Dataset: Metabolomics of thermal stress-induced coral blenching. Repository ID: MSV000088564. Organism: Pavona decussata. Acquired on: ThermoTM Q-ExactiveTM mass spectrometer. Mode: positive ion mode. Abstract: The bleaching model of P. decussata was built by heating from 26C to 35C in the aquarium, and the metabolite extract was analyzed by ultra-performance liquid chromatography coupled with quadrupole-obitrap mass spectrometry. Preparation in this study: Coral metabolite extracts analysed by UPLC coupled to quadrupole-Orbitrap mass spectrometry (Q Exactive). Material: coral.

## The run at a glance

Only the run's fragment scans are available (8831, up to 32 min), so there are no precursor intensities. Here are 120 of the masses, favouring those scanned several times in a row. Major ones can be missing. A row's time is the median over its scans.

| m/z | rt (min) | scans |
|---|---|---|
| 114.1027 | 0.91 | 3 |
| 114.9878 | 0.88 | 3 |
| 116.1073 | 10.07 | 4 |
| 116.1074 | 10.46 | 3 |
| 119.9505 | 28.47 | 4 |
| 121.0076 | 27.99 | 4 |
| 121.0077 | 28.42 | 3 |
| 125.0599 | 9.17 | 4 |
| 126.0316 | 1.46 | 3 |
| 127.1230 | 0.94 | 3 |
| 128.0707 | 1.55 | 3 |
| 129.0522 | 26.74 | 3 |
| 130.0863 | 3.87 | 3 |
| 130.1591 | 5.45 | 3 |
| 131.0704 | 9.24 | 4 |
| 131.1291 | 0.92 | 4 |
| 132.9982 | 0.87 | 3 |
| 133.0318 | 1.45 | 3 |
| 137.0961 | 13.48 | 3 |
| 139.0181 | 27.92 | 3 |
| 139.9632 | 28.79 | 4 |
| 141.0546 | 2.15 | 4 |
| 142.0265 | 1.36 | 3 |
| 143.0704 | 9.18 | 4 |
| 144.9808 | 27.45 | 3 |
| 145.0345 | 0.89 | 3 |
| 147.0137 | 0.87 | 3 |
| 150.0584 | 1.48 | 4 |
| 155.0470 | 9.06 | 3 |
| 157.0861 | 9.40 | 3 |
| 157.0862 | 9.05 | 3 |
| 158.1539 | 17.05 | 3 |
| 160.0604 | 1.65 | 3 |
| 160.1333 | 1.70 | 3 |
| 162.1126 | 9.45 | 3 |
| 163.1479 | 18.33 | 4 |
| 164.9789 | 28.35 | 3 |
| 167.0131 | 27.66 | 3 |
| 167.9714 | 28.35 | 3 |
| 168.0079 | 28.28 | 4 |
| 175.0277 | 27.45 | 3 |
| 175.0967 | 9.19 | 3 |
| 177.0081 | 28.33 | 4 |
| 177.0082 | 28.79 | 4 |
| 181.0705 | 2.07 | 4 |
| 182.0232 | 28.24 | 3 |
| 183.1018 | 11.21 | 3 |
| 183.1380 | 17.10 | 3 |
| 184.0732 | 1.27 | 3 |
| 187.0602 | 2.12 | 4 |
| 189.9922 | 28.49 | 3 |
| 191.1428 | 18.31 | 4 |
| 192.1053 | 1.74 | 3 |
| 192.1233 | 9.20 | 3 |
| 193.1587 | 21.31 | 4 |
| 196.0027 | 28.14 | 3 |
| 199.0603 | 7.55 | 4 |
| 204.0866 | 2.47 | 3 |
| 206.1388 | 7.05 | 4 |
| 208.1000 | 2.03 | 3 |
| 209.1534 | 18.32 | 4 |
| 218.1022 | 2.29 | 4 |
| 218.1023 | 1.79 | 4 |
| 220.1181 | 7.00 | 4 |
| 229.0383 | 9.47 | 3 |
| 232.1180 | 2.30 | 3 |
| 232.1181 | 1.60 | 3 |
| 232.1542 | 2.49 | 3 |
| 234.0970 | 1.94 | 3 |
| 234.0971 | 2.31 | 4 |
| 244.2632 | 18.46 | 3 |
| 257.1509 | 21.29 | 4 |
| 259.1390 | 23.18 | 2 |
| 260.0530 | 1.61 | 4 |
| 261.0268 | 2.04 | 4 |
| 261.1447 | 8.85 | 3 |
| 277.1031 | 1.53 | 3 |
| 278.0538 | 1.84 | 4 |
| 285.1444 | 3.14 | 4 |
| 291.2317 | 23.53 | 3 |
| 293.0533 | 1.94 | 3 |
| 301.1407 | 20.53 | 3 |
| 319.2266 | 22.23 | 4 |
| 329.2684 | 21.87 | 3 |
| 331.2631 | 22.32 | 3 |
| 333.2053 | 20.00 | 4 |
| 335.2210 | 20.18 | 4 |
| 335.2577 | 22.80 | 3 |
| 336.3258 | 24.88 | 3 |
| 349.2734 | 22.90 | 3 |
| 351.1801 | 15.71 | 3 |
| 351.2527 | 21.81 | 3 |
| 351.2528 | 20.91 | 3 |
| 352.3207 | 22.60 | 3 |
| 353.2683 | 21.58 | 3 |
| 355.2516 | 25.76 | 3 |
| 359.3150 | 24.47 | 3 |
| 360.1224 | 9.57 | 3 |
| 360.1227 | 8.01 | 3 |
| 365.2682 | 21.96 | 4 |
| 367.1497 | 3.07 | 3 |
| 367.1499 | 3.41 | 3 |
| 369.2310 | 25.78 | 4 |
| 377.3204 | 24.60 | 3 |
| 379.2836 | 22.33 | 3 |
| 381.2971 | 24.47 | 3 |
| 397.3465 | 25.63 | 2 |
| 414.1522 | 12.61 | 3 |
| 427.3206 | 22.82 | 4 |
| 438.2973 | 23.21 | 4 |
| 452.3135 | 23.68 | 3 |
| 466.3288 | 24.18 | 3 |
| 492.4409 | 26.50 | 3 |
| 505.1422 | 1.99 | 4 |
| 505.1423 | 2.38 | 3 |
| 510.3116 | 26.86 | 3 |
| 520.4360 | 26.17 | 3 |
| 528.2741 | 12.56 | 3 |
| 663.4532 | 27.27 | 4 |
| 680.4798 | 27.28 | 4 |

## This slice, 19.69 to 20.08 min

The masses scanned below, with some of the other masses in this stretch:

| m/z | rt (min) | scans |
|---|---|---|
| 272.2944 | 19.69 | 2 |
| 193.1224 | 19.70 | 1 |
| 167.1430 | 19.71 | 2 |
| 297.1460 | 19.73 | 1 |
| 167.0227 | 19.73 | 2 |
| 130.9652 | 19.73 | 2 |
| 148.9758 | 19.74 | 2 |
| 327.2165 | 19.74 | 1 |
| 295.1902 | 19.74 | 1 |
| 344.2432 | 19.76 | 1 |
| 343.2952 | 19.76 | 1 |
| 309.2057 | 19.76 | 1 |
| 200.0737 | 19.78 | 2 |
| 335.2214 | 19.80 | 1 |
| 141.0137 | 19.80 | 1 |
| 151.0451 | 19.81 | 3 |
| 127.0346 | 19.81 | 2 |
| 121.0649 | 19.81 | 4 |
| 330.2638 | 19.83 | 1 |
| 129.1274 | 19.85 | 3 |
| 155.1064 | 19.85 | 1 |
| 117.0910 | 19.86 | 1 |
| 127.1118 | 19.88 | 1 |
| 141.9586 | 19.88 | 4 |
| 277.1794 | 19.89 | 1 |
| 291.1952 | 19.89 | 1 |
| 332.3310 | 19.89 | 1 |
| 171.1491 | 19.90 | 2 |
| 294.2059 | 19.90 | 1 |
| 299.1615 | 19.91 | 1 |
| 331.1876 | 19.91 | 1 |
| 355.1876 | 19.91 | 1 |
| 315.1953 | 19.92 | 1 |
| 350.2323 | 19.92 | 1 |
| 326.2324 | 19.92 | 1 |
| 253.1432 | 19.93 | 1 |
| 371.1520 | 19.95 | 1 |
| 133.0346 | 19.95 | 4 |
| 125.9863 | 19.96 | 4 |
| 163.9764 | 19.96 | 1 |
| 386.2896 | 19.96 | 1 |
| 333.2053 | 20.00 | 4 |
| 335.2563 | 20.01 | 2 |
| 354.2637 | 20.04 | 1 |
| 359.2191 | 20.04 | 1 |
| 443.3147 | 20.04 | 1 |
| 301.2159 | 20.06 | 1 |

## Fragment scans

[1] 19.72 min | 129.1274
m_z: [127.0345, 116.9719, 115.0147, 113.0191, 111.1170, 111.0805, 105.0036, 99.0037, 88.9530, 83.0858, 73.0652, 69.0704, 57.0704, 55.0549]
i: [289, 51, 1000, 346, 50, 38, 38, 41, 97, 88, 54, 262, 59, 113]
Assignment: Likely formula C8H16O ([M+H]+, ion C8H17O+). Some main peaks are unassigned, so the spectrum may be mixed.

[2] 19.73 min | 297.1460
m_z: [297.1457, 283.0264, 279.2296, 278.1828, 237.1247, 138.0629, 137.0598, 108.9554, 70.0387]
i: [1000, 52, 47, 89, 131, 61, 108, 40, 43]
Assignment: Composition C17H22NaO3+; not identified further. Another ion of the same compound would help confirm this.

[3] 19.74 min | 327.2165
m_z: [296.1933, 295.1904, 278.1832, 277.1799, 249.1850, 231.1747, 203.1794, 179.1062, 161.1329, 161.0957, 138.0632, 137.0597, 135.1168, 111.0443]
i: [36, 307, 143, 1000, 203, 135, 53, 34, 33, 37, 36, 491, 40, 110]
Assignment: Likely formula C18H30O5 ([M+H]+, ion C18H31O5+).
Structure candidates for C18H30O5 [M+H]+, most likely first:
  11-(2-methoxy-3,4-dimethyl-5-oxofuran-2-yl)undecanoic acid, COC1(CCCCCCCCCCC(=O)O)OC(=O)C(C)=C1C: 0.41
  COC(=O)CCCCCCCCCCC1(O)OC(=O)C(C)=C1C: 0.11
  something else: 0.48
Peak formulas, by exact mass:
  111.0443 C6H7O2+
  137.0597 C8H9O2+
  203.1794 C15H23+
  231.1747 C16H23O+
  249.1850 C16H25O2+
  277.1799 C17H25O3+
  295.1904 C17H27O4+

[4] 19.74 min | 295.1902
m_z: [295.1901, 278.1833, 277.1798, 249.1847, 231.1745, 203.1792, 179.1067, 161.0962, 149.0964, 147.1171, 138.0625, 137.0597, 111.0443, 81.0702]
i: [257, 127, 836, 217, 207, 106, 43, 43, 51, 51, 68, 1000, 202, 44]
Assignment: Composition C17H27O4+; not identified further.
Peak formulas, by exact mass:
  81.0702 C6H9+
  111.0443 C6H7O2+
  137.0597 C8H9O2+
  147.1171 C11H15+
  149.0964 C10H13O+
  161.0962 C11H13O+
  179.1067 C11H15O2+
  203.1792 C15H23+
  231.1745 C16H23O+
  249.1847 C16H25O2+
  277.1798 C17H25O3+
  295.1901 C17H27O4+ precursor

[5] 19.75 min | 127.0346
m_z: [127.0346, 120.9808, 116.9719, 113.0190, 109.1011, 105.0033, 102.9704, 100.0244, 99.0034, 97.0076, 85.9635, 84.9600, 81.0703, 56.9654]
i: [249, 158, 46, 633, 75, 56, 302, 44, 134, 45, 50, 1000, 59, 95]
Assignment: Neutral losses: C2H4 to 99.0034. Formula: undetermined. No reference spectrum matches.

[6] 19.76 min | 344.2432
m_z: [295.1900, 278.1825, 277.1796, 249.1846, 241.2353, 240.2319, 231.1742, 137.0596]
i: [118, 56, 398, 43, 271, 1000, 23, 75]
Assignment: Elutes with scan 3, and together they fit one molecule, C18H30O5, as [M+H]+ there and [M+NH4]+ here. So this ion is probably C18H34NO5+.
Peak formulas, by exact mass:
  137.0596 C8H9O2+
  240.2319 C15H30NO+
  249.1846 C16H25O2+
  277.1796 C17H25O3+
  295.1900 C17H27O4+

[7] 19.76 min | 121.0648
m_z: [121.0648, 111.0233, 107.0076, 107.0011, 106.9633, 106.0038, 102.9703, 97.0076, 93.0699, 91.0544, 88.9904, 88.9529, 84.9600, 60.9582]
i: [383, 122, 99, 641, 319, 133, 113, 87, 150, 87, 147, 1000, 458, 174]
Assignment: Tentative composition C8H9O+. This spectrum alone may not be enough to confirm it. Some main peaks are unassigned, so the spectrum may be mixed.

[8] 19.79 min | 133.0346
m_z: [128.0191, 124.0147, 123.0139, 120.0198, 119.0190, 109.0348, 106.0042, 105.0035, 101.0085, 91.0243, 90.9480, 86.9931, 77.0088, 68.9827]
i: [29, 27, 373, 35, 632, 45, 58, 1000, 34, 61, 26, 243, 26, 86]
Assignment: Reads as magnesium adduct ion (MgC3H9O4+).

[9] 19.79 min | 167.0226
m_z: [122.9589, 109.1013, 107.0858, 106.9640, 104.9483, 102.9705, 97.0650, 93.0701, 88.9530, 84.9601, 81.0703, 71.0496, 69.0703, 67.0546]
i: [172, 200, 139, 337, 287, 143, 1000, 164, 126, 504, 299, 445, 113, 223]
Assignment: Likely inorganic or metal-containing ion. This scan alone may not settle the call.

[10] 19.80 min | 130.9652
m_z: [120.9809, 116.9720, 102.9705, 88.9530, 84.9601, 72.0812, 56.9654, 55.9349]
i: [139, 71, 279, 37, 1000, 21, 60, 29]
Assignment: Likely inorganic or metal-containing ion.

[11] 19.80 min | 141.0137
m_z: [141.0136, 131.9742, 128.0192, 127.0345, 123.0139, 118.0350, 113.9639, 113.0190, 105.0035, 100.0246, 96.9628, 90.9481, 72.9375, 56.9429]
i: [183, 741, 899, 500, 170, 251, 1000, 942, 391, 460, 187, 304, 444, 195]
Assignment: Likely inorganic or metal-containing ion. This scan alone may not settle the call.

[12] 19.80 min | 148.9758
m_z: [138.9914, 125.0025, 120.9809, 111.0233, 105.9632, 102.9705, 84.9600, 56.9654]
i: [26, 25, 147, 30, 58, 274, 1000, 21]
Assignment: Neutral losses: CO to 120.9809, CH2O2 to 102.9705, CH2O2 + H2O to 84.9600. Formula: undetermined. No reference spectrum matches.

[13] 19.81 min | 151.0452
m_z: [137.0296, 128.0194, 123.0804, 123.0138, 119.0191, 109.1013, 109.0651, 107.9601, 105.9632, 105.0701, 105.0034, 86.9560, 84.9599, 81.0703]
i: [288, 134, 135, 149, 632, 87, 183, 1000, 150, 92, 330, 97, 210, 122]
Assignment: Neutral losses: C2H4 to 123.0138, CH4O to 119.0191, C2H6O to 105.0034. Low-mass fragments fit 105.0701 C8H9+. Formula: undetermined. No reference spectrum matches.

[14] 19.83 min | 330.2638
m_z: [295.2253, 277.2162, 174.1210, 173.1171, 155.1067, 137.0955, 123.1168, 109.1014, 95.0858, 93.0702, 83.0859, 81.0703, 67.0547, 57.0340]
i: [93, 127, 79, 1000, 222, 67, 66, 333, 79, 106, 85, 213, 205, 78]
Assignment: Likely formula C18H32O4 ([M+NH4]+, ion C18H36NO4+).
Peak formulas, by exact mass:
  57.0340 C3H5O+
  67.0547 C5H7+
  81.0703 C6H9+
  83.0859 C6H11+
  93.0702 C7H9+
  95.0858 C7H11+
  109.1014 C8H13+
  123.1168 C9H15+
  137.0955 C9H13O+
  155.1067 C9H15O2+
  173.1171 C9H17O3+
  277.2162 C18H29O2+

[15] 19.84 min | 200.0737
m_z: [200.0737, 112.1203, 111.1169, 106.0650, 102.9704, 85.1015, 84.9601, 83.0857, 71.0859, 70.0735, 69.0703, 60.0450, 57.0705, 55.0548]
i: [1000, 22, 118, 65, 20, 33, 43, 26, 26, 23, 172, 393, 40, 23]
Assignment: Low-mass fragments fit 106.0650 C7H8N+, 85.1015 C6H13+, 83.0857 C6H11+, 71.0859 C5H11+, 69.0703 C5H9+, 60.0450 C2H6NO+, 57.0705 C4H9+, 55.0548 C4H7+. Formula: undetermined. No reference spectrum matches.

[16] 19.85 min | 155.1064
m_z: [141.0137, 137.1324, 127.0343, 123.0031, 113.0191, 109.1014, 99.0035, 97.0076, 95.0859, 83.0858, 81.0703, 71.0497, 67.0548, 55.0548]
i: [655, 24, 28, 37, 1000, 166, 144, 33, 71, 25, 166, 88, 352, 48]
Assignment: Likely formula C9H14O2 ([M+H]+, ion C9H15O2+). Some main peaks are unassigned, so the spectrum may be mixed.

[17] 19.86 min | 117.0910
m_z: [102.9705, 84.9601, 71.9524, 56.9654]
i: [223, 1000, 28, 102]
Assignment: Tentative composition C6H13O2+. Some main peaks are unassigned, so the spectrum may be mixed.

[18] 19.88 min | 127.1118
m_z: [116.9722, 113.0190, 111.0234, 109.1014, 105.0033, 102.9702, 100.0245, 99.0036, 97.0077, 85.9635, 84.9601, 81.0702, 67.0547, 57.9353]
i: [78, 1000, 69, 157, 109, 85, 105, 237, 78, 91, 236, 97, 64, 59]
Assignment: Likely formula C8H14O ([M+H]+, ion C8H15O+). Some main peaks are unassigned, so the spectrum may be mixed.

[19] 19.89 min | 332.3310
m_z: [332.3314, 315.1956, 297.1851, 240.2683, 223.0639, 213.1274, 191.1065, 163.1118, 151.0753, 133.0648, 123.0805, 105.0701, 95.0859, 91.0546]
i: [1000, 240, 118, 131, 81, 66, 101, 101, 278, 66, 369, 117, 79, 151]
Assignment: Tentative composition C23H42N+.

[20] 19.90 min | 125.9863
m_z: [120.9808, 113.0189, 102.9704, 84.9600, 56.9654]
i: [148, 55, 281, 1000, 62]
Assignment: Reads as calcium adduct ion (CaC3H4NO2+).

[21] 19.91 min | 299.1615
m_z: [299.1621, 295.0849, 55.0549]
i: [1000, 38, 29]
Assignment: Tentative composition C17H24NaO3+. This scan alone may not settle the call.

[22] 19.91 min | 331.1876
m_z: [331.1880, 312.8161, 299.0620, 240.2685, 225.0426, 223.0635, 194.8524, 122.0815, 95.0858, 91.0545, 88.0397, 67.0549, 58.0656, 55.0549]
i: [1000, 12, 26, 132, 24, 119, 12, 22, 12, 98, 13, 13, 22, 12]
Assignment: Composition C18H28NaO4+; not identified further. Another ion of the same compound would help confirm this.

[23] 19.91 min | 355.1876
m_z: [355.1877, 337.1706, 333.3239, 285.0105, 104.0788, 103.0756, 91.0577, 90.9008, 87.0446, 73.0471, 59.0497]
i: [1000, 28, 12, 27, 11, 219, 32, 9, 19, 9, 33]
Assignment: Tentative composition C20H28NaO4+.
Peak formulas, by exact mass:
  59.0497 C3H7O+
  87.0446 C4H7O2+
  103.0756 C5H11O2+
  355.1877 C20H28NaO4+ precursor

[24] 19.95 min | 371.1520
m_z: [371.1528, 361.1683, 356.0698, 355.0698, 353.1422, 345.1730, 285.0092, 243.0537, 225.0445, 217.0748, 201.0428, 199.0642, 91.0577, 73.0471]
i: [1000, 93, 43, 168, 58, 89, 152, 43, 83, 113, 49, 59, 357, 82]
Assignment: Neutral losses: H2O to 353.1422. Formula: undetermined. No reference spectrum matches.

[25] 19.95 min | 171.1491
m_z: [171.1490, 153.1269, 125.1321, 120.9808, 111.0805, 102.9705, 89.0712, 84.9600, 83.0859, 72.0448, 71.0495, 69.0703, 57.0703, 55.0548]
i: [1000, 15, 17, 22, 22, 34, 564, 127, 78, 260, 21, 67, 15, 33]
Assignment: [M+H]+ of C9H18N2O; best candidate, uncertain: 3-Cyclohexyl-1,1-dimethylurea, CN(C)C(=O)NC1CCCCC1.
Structure candidates for C9H18N2O [M+H]+, most likely first:
  3-Cyclohexyl-1,1-dimethylurea, CN(C)C(=O)NC1CCCCC1: 0.62
  something else: 0.38
Peak formulas, by exact mass:
  55.0548 C4H7+
  69.0703 C5H9+
  72.0448 C3H6NO+
  83.0859 C6H11+
  89.0712 C3H9N2O+
  171.1490 C9H19N2O+ precursor

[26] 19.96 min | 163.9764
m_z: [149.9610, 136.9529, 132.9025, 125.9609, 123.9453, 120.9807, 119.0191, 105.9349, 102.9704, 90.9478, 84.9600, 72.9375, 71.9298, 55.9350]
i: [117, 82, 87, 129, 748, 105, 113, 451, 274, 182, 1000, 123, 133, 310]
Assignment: Likely inorganic or metal-containing ion.

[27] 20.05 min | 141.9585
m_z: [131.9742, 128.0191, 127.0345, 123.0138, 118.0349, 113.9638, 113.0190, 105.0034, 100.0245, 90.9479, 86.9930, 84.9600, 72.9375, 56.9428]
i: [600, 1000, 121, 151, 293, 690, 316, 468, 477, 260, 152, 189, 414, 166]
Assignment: Reads as iron adduct ion (FeC3H4NO2+).

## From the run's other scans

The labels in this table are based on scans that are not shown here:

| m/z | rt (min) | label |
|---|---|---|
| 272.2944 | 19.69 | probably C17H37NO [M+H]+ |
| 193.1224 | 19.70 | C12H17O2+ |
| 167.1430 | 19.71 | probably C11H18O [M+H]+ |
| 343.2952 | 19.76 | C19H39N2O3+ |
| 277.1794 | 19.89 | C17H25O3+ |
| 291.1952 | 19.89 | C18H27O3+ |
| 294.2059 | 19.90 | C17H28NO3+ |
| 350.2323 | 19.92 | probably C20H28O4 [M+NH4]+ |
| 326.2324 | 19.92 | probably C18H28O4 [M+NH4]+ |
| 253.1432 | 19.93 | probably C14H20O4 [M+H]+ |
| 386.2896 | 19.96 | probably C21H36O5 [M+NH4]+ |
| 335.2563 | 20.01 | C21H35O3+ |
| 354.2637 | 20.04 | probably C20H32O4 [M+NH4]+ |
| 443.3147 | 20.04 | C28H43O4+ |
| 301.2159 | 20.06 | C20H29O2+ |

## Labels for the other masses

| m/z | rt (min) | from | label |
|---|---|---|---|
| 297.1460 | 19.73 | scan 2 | probably C17H22NaO3+ |
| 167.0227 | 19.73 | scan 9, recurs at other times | probably an inorganic or metal-containing ion (perhaps background, or a peak's tail) |
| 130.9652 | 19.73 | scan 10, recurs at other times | probably an inorganic or metal-containing ion (perhaps background, or a peak's tail) |
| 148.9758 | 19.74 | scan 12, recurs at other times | unknown (perhaps background, or a peak's tail) |
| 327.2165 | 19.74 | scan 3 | probably C18H30O5 [M+H]+ |
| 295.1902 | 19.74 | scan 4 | C17H27O4+ |
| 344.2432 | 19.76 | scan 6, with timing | probably [M+NH4]+ of the molecule that gives 327.2165 (C18H30O5) |
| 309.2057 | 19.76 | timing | probably [M+H-H2O]+ of the molecule that gives 327.2165 (C18H30O5) |
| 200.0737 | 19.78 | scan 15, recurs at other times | unknown (perhaps background, or a peak's tail) |
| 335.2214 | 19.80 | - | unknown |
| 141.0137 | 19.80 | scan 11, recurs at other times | probably an inorganic or metal-containing ion (perhaps background, or a peak's tail) |
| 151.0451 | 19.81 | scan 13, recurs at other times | unknown (perhaps background, or a peak's tail) |
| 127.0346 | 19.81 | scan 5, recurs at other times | unknown (perhaps background, or a peak's tail) |
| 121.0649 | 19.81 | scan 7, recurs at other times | tentatively C8H9O+ (the spectrum may be mixed) (perhaps background, or a peak's tail) |
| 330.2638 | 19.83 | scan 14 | probably C18H32O4 [M+NH4]+ |
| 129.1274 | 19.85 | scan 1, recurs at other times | probably C8H16O [M+H]+ (the spectrum may be mixed) (perhaps background, or a peak's tail) |
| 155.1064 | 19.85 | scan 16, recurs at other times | probably C9H14O2 [M+H]+ (the spectrum may be mixed) (perhaps background, or a peak's tail) |
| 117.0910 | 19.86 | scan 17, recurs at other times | tentatively C6H13O2+ (the spectrum may be mixed) (perhaps background, or a peak's tail) |
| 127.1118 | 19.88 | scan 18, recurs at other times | probably C8H14O [M+H]+ (the spectrum may be mixed) (perhaps background, or a peak's tail) |
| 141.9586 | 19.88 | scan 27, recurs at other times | probably an iron adduct ion (perhaps background, or a peak's tail) |
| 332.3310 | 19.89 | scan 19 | tentatively C23H42N+ |
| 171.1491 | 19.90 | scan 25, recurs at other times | tentatively 3-Cyclohexyl-1,1-dimethylurea, C9H18N2O [M+H]+ (perhaps background, or a peak's tail) |
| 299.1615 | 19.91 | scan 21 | tentatively C17H24NaO3+ |
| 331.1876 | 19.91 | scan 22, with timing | probably [M+Na]+ of the molecule that gives 326.2324 (C18H28O4) |
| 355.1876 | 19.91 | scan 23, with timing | probably [M+Na]+ of the molecule that gives 350.2323 (C20H28O4) |
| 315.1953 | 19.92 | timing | probably [M+H-H2O]+ of the molecule that gives 350.2323 (C20H28O4) |
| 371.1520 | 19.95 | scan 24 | unknown |
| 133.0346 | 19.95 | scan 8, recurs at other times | probably a magnesium adduct ion (perhaps background, or a peak's tail) |
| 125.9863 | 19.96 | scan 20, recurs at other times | probably a calcium adduct ion (perhaps background, or a peak's tail) |
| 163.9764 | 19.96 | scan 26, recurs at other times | probably an inorganic or metal-containing ion (perhaps background, or a peak's tail) |
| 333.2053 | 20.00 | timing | probably [M+H]+ of the molecule that gives 350.2323 (C20H28O4) |
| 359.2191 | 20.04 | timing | probably [M+Na]+ of the molecule that gives 354.2637 (C20H32O4) |

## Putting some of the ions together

- At 19.74 min, 3 masses probably come from one molecule, C18H30O5: 327.2165 [M+H]+, 344.2432 [M+NH4]+ and 309.2057 [M+H-H2O]+.
- At 19.92 min, 4 masses probably come from one molecule, C20H28O4: 350.2323 [M+NH4]+, 333.2053 [M+H]+, 355.1876 [M+Na]+ and 315.1953 [M+H-H2O]+.
- At 19.92 min, 2 masses probably come from one molecule, C18H28O4: 326.2324 [M+NH4]+ and 331.1876 [M+Na]+.
- At 20.04 min, 2 masses probably come from one molecule, C20H32O4: 354.2637 [M+NH4]+ and 359.2191 [M+Na]+.